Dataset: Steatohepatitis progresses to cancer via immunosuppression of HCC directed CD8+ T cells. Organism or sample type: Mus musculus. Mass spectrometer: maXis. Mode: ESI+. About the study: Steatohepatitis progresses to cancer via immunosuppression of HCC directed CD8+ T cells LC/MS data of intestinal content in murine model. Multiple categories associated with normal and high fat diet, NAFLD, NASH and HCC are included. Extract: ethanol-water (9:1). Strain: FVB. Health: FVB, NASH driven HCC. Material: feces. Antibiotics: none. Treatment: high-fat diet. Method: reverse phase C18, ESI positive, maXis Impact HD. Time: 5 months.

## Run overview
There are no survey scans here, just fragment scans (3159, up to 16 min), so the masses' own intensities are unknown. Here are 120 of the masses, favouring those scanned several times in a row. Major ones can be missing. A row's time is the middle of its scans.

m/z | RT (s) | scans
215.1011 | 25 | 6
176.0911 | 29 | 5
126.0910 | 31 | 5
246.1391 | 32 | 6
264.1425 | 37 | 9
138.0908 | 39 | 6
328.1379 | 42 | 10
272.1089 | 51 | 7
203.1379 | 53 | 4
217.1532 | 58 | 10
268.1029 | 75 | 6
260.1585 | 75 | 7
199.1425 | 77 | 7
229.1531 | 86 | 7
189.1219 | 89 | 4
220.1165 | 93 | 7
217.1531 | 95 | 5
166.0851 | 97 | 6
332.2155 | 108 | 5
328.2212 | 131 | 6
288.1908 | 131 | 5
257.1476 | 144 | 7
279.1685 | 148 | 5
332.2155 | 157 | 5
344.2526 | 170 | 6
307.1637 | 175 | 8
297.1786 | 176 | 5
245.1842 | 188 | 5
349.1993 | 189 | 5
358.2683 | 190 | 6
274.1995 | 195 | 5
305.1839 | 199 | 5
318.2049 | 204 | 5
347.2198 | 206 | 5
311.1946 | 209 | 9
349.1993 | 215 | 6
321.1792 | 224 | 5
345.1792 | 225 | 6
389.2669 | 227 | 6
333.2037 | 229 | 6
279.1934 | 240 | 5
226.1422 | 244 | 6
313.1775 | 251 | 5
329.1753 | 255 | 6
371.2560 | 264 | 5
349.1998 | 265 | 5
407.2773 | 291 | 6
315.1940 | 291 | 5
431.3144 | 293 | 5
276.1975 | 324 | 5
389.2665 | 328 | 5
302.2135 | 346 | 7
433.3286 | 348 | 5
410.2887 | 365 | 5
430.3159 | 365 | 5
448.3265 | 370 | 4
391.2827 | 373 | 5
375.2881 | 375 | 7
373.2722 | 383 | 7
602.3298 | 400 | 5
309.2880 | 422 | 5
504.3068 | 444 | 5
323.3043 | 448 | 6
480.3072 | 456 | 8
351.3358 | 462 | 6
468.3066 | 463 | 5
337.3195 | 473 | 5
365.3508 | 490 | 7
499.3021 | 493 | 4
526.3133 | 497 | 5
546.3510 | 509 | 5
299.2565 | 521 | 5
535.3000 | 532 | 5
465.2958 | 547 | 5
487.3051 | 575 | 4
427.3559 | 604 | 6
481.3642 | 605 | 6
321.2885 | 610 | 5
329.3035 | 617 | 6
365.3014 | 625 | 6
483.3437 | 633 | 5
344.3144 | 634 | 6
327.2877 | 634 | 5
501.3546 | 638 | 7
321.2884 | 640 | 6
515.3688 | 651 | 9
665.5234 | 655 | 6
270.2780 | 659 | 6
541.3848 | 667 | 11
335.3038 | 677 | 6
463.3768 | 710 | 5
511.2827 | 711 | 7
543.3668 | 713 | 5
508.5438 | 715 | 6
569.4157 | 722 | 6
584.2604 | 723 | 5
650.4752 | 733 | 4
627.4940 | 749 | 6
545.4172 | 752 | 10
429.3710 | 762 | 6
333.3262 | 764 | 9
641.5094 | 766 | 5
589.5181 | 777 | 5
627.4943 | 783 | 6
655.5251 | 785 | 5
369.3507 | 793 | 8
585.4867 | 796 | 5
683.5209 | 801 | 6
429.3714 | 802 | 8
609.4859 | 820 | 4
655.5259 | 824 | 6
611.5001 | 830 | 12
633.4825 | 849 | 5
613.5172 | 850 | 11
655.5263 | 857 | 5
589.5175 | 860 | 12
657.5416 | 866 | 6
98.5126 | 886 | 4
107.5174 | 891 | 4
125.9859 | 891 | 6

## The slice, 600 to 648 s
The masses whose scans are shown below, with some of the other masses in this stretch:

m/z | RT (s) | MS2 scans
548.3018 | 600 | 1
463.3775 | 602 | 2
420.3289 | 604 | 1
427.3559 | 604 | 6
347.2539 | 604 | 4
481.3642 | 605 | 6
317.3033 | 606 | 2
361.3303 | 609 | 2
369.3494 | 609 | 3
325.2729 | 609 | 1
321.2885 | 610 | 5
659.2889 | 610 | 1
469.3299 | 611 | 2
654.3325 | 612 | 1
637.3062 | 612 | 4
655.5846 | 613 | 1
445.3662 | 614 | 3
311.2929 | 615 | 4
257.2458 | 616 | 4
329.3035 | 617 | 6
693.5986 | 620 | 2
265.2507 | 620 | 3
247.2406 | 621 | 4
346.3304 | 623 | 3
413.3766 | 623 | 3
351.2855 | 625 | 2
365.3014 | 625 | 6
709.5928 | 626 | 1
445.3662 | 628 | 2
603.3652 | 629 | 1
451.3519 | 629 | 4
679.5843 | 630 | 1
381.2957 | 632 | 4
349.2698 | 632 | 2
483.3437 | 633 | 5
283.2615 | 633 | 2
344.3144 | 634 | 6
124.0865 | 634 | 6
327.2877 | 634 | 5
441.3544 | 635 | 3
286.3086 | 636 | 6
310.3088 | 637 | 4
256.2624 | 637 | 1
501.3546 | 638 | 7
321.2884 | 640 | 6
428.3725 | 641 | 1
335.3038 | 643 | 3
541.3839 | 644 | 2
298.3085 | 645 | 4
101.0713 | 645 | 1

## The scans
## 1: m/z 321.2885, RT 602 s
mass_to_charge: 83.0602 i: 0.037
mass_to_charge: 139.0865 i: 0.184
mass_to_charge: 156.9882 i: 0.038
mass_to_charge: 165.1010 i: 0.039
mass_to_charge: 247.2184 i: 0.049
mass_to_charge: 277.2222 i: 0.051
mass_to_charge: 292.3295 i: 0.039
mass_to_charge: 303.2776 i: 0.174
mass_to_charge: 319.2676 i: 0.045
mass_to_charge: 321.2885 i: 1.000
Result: Tentative composition C20H37N2O+.

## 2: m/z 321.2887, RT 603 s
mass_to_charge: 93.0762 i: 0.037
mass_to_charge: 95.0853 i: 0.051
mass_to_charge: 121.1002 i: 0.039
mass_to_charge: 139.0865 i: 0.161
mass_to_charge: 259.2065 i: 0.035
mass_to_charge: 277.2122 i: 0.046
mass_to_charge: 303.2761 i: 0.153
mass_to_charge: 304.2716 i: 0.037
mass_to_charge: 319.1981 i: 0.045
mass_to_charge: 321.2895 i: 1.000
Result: Tentative composition C20H37N2O+.

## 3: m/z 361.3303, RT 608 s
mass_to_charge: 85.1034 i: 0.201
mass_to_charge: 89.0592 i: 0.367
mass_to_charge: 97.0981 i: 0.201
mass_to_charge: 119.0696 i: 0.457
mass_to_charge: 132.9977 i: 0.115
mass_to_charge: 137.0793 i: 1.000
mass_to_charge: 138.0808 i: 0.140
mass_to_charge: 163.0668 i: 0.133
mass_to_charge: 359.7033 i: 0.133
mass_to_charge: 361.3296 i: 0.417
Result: Tentative composition C21H45O4+.
Peaks:
  m/z 119.0696 C5H11O3+
  m/z 137.0793 C5H13O4+
  m/z 361.3296 C21H45O4+ precursor
Structure candidates for C21H44O4 [M+H]+, most likely first:
  0.20 1-(2-hexyldecoxy)-3-(2-hydroxyethoxy)propan-2-ol, CCCCCCCCC(CCCCCC)COCC(O)COCCO
  0.10 3-(2-hexadecoxyethoxy)propane-1,2-diol, CCCCCCCCCCCCCCCCOCCOCC(O)CO
  0.05 1-hexadecoxy-3-(2-hydroxyethoxy)propan-2-ol, CCCCCCCCCCCCCCCCOCC(O)COCCO
  0.05 2-[2-(2-pentadecoxyethoxy)ethoxy]ethanol, CCCCCCCCCCCCCCCOCCOCCOCCO
  0.03 2-methoxy-3-(12-pentoxydodecoxy)propan-1-ol, CCCCCOCCCCCCCCCCCCOCC(CO)OC
  0.57 something else

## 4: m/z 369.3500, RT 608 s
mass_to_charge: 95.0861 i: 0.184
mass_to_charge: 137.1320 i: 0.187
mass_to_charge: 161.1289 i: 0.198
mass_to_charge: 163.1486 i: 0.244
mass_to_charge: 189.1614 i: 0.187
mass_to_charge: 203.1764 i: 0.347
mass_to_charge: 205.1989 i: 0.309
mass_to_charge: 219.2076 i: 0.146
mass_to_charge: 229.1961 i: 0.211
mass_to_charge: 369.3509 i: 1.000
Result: Tentative composition C27H45+.

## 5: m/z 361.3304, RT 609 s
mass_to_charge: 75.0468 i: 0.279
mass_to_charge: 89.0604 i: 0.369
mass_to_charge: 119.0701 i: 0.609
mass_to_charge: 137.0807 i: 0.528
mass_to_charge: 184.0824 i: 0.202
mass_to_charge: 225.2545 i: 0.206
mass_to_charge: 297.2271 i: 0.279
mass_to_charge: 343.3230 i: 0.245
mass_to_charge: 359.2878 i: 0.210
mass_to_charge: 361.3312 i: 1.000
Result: Tentative composition C21H45O4+.

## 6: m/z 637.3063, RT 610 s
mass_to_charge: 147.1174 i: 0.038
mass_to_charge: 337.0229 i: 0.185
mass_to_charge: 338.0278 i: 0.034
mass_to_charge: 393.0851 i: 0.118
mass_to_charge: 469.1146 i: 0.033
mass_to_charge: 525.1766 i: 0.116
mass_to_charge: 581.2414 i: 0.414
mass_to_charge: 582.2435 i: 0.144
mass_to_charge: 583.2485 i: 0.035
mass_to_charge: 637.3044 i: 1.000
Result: Tentative composition C33H51O8P2+.
Peaks:
  m/z 147.1174 C11H15+
  m/z 393.0851 C15H23O8P2+
  m/z 469.1146 C21H27O8P2+
  m/z 525.1766 C25H35O8P2+
  m/z 581.2414 C29H43O8P2+
  m/z 637.3044 C33H51O8P2+ precursor
Structure candidates for C33H50O8P2 [M+H]+, most likely first:
  0.47 CC(C)(C)c1ccc(OP2(=O)OCC3(CO2)COP(=O)(Oc2ccc(C(C)(C)C)cc2C(C)(C)C)OC3)c(C(C)(C)C)c1
  0.53 something else

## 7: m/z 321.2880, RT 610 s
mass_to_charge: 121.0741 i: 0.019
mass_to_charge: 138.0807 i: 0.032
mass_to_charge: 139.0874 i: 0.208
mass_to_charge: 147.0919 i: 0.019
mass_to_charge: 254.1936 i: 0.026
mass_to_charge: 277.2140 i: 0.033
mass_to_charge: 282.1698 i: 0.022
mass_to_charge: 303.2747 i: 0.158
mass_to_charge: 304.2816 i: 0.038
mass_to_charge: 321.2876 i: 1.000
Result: Tentative composition C20H37N2O+. A better scan would help confirm this.

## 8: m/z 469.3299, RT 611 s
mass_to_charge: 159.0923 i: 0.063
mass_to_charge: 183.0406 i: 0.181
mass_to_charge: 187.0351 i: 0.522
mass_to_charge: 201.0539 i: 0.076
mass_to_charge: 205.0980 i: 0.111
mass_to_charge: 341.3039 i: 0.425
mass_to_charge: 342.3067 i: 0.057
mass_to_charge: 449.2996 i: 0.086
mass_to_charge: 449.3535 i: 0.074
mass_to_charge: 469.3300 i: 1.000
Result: Tentative composition C30H45O4+. A better scan would help confirm this.

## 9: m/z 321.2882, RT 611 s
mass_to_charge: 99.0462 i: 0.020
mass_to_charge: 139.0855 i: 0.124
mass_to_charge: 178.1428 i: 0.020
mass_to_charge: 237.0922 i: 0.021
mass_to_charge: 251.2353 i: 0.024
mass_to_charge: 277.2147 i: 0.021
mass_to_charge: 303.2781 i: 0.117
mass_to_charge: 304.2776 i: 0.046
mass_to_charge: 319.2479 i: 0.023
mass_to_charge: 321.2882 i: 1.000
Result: Tentative composition C20H37N2O+.

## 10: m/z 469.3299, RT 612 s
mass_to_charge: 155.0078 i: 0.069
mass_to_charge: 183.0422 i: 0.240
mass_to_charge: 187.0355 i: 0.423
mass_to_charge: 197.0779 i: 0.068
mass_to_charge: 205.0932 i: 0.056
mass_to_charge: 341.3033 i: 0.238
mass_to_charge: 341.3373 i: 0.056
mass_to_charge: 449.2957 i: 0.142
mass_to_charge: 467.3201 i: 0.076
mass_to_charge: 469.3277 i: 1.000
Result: Tentative composition C30H45O4+. A better scan would help confirm this.

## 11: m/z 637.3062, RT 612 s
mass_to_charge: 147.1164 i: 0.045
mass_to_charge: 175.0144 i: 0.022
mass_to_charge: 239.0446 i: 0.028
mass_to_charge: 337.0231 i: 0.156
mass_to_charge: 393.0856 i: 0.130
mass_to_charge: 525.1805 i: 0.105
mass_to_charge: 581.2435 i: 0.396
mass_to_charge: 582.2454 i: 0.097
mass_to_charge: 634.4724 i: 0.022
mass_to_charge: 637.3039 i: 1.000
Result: Mass differences fit C4H8 to 581.2435. Low-mass fragments fit 147.1164 C11H15+.

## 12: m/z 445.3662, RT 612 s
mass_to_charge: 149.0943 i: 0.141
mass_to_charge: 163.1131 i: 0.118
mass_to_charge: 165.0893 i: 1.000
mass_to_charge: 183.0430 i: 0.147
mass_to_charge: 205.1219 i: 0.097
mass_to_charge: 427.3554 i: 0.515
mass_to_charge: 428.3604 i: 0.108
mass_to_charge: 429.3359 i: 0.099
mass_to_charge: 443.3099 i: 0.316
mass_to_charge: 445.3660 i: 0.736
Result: Ion C29H49O3+, likely [M+H]+ of C29H48O3; structure open. Likely class: Prenol lipids.
Peaks:
  m/z 149.0943 C10H13O+
  m/z 165.0893 C10H13O2+
  m/z 205.1219 C13H17O2+
  m/z 427.3554 C29H47O2+
  m/z 429.3359 C28H45O3+
  m/z 445.3660 C29H49O3+ precursor

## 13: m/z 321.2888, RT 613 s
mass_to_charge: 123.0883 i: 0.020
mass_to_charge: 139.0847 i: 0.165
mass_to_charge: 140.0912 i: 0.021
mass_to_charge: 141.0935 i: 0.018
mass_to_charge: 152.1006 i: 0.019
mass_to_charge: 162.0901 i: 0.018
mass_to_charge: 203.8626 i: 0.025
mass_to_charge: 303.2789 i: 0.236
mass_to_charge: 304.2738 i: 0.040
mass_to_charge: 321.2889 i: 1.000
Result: Ion C20H37N2O+, likely [M+H]+ of C20H36N2O; structure open.
Peaks:
  m/z 139.0847 C7H11N2O+
  m/z 162.0901 C10H12NO+
  m/z 303.2789 C20H35N2+
  m/z 321.2889 C20H37N2O+ precursor

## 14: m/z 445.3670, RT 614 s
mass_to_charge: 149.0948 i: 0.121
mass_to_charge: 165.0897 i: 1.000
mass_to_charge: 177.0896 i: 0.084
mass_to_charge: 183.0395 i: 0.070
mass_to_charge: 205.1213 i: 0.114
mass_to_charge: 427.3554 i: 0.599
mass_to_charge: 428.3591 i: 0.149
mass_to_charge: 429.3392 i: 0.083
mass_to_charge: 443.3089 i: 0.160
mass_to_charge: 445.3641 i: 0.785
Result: Ion C29H49O3+, likely [M+H]+ of C29H48O3; structure open. Likely class: Prenol lipids.
Peaks:
  m/z 149.0948 C10H13O+
  m/z 165.0897 C10H13O2+
  m/z 177.0896 C11H13O2+
  m/z 205.1213 C13H17O2+
  m/z 427.3554 C29H47O2+
  m/z 445.3641 C29H49O3+ precursor
Structure candidates for C29H48O3 [M+H]+, most likely first:
  0.04 Cc1c(C)c2c(c(C)c1O)CC(=O)C(C)(CCCC(C)CCCC(C)CCCC(C)C)O2
  0.03 Cc1c(C)c2c(c(C)c1O)CCC(C)(CCCC(C)CCCC(C)CCCC(C)C=O)O2 (in silico)
  0.03 Cc1c(C)c2c(c(C)c1O)CCC(C)(CCCC(C)CCCC(C)CCCC1(C)CO1)O2 (in silico)
  0.90 something else

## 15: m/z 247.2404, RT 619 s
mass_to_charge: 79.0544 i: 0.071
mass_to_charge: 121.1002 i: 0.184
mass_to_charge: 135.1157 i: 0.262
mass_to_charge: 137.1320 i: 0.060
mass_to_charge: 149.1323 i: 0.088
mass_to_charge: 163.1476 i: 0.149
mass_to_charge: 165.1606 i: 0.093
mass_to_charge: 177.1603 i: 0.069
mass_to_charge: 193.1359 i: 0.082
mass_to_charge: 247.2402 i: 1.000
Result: The ion is C18H31+.
Peaks:
  m/z 79.0544 C6H7+
  m/z 121.1002 C9H13+
  m/z 135.1157 C10H15+
  m/z 137.1320 C10H17+
  m/z 149.1323 C11H17+
  m/z 163.1476 C12H19+
  m/z 247.2402 C18H31+ precursor

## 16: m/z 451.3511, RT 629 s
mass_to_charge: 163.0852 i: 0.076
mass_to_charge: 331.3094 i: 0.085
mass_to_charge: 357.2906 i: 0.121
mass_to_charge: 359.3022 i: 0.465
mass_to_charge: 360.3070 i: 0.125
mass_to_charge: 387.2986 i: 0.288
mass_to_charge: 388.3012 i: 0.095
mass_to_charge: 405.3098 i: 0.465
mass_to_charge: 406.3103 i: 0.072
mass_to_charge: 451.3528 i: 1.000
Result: Ion C26H47N2O4+; neutral C26H46N2O4, RDBE 5; structure open.
Peaks:
  m/z 163.0852 C9H11N2O+
  m/z 331.3094 C22H39N2+
  m/z 357.2906 C23H37N2O+
  m/z 387.2986 C24H39N2O2+
  m/z 405.3098 C24H41N2O3+
  m/z 451.3528 C26H47N2O4+ precursor

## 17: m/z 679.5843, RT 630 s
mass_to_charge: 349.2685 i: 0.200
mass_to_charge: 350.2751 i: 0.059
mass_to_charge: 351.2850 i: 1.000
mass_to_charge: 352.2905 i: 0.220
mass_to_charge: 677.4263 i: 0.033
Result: The ion is C40H80NaO6+.
Peaks:
  m/z 349.2685 C20H38NaO3+

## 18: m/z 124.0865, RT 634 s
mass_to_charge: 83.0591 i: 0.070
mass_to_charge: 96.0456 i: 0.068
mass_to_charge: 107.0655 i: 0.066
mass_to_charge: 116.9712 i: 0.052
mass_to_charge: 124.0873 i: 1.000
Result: Tentative composition C6H10N3+.

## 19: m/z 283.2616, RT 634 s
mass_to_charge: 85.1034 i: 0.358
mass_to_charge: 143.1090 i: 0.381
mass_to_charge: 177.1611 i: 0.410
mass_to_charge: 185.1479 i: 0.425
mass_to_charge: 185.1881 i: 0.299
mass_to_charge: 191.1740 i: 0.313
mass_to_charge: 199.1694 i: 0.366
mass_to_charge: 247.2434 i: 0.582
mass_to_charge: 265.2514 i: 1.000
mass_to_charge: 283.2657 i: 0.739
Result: Mass differences fit H2O to 265.2514.

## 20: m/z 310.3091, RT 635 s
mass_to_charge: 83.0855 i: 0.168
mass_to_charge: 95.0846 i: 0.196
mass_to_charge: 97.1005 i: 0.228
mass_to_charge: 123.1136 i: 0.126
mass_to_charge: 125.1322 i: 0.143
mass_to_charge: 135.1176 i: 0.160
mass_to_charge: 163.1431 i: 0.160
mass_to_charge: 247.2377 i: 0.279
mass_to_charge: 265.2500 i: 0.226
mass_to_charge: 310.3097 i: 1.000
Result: The ion is C20H40NO+.
Peaks:
  m/z 83.0855 C6H11+
  m/z 95.0846 C7H11+
  m/z 97.1005 C7H13+
  m/z 125.1322 C9H17+
  m/z 135.1176 C10H15+
  m/z 265.2500 C18H33O+
  m/z 310.3097 C20H40NO+ precursor

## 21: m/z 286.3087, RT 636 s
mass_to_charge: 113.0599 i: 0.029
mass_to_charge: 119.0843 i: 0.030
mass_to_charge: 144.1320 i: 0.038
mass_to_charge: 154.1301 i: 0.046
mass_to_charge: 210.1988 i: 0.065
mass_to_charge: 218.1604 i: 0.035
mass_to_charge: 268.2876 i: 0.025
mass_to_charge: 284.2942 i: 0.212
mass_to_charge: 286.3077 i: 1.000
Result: Tentative composition C18H40NO+.

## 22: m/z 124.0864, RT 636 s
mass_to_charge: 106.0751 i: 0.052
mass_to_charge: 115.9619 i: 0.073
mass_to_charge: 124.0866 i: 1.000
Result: The ion is C6H10N3+. A better scan would help confirm this.

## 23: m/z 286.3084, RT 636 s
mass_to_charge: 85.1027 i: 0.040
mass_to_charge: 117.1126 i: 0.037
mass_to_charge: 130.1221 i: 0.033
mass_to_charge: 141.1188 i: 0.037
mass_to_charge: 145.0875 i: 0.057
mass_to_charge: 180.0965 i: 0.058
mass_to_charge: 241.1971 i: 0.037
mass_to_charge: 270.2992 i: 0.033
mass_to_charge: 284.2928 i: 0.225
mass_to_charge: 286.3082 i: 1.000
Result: Tentative composition C18H40NO+.

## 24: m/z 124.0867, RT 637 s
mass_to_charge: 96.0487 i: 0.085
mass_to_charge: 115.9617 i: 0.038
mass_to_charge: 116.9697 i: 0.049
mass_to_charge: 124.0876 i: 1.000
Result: Tentative composition C6H10N3+. A better scan would help confirm this.

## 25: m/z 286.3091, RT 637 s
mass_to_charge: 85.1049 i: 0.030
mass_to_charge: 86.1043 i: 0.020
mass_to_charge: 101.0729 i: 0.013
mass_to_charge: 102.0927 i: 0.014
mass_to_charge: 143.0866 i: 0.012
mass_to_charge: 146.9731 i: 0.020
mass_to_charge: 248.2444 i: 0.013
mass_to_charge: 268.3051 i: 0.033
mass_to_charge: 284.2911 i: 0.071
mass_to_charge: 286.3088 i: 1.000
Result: Tentative composition C18H40NO+.

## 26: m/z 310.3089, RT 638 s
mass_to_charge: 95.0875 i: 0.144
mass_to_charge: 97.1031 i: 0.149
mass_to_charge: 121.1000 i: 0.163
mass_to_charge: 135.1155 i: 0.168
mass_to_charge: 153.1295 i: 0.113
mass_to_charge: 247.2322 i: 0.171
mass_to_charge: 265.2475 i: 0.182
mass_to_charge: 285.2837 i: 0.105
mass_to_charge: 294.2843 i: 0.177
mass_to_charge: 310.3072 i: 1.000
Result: Tentative composition C20H40NO+. A better scan would help confirm this.

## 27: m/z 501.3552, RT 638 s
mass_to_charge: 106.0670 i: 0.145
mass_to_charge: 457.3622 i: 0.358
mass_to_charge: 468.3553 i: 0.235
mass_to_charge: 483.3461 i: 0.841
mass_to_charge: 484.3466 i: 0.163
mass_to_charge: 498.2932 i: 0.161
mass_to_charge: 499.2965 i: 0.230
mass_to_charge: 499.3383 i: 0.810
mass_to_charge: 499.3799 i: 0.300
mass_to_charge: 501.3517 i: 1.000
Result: Tentative composition C31H49O5+. A better scan would help confirm this.

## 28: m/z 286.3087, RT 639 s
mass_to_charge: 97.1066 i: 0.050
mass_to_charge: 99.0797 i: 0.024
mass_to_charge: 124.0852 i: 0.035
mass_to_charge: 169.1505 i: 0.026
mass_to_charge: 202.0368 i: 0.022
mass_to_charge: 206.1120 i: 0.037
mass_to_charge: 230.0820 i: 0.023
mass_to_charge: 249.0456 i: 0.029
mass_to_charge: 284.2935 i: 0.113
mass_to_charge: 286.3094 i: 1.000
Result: Tentative composition C18H40NO+.

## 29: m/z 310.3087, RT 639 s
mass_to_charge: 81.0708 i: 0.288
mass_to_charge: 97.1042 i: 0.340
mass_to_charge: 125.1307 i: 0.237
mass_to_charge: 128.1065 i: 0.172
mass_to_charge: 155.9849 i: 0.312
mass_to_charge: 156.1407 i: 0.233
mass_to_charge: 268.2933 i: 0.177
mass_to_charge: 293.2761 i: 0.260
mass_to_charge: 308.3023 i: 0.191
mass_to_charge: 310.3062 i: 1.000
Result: Low-mass fragments fit 125.1307 C9H17+, 81.0708 C6H9+.

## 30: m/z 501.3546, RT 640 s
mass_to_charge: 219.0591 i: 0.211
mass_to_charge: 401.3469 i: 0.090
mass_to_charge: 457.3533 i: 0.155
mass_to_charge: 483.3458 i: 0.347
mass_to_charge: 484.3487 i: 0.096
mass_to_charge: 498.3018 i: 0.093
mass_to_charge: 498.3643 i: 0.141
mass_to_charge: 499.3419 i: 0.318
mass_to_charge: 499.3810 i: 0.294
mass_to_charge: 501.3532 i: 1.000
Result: Tentative composition C31H49O5+. A better scan would help confirm this.

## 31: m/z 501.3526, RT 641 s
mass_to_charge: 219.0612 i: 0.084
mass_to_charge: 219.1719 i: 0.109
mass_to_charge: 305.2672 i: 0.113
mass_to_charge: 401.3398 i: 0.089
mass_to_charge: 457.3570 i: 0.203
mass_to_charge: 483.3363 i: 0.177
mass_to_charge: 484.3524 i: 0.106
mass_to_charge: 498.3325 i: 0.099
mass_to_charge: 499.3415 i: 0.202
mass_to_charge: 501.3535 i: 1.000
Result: Unknown.

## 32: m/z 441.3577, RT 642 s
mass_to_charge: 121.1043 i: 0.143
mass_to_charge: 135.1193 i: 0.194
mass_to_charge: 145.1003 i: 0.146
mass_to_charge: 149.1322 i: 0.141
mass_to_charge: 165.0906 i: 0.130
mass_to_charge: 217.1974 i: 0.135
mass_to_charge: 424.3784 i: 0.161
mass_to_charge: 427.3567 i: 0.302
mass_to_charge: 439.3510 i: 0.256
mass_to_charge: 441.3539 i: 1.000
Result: Low-mass fragments fit 149.1322 C11H17+, 145.1003 C11H13+.

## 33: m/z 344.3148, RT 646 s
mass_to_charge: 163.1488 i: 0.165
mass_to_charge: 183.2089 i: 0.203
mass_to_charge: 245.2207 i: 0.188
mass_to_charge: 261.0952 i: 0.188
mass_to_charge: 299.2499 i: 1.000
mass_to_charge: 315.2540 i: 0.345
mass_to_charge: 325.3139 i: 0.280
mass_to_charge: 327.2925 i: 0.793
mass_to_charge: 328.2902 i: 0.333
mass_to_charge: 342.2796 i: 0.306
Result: Tentative composition C20H42NO3+. Some main peaks are unassigned, so the spectrum may be mixed.

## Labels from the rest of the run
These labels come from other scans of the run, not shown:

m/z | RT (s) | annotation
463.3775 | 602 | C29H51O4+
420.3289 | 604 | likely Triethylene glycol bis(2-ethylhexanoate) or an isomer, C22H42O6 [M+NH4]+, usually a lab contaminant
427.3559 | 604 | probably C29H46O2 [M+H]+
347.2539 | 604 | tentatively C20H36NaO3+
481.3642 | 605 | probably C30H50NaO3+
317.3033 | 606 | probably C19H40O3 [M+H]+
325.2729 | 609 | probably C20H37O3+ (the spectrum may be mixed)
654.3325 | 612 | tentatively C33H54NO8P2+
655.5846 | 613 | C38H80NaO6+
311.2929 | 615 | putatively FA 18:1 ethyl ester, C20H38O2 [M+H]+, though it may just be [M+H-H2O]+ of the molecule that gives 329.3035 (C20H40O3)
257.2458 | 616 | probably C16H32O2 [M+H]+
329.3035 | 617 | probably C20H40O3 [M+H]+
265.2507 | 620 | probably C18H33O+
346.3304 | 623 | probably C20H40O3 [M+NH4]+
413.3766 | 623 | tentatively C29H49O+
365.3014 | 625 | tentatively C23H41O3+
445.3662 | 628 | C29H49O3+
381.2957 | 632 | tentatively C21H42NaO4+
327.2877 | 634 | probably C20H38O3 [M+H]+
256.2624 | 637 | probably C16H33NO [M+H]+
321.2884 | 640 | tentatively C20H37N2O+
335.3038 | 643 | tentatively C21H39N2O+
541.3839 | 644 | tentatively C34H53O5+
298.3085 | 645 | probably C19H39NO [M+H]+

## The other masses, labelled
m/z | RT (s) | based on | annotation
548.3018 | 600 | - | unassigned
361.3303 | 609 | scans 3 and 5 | tentatively C21H45O4+
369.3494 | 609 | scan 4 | tentatively C27H45+
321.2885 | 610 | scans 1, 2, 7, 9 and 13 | probably C20H36N2O [M+H]+
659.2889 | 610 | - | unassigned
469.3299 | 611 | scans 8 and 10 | tentatively C30H45O4+
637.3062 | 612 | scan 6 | tentatively C33H51O8P2+
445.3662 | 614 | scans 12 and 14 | probably C29H48O3 [M+H]+
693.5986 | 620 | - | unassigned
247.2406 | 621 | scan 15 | C18H31+
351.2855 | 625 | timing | probably [M+Na]+ of the molecule that gives 346.3304 (C20H40O3)
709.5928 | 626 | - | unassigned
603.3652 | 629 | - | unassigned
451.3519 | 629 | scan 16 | C26H47N2O4+
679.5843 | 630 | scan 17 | C40H80NaO6+
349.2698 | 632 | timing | probably [M+Na]+ of the molecule that gives 327.2877 (C20H38O3)
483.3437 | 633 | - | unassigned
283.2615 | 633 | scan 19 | unassigned
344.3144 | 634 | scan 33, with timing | probably [M+NH4]+ of the molecule that gives 327.2877 (C20H38O3)
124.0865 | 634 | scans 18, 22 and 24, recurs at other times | tentatively C6H10N3+ (perhaps background, or a peak's tail)
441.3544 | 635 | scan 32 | unassigned
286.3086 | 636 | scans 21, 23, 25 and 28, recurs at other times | tentatively C18H40NO+ (perhaps background, or a peak's tail)
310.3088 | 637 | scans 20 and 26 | C20H40NO+
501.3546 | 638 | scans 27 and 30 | tentatively C31H49O5+
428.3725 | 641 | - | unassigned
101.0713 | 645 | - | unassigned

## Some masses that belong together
- At 623 s, 2 masses probably come from one molecule, C20H40O3: 346.3304 [M+NH4]+ and 351.2855 [M+Na]+.
- At 634 s, 3 masses probably come from one molecule, C20H38O3: 327.2877 [M+H]+, 349.2698 [M+Na]+ and 344.3144 [M+NH4]+.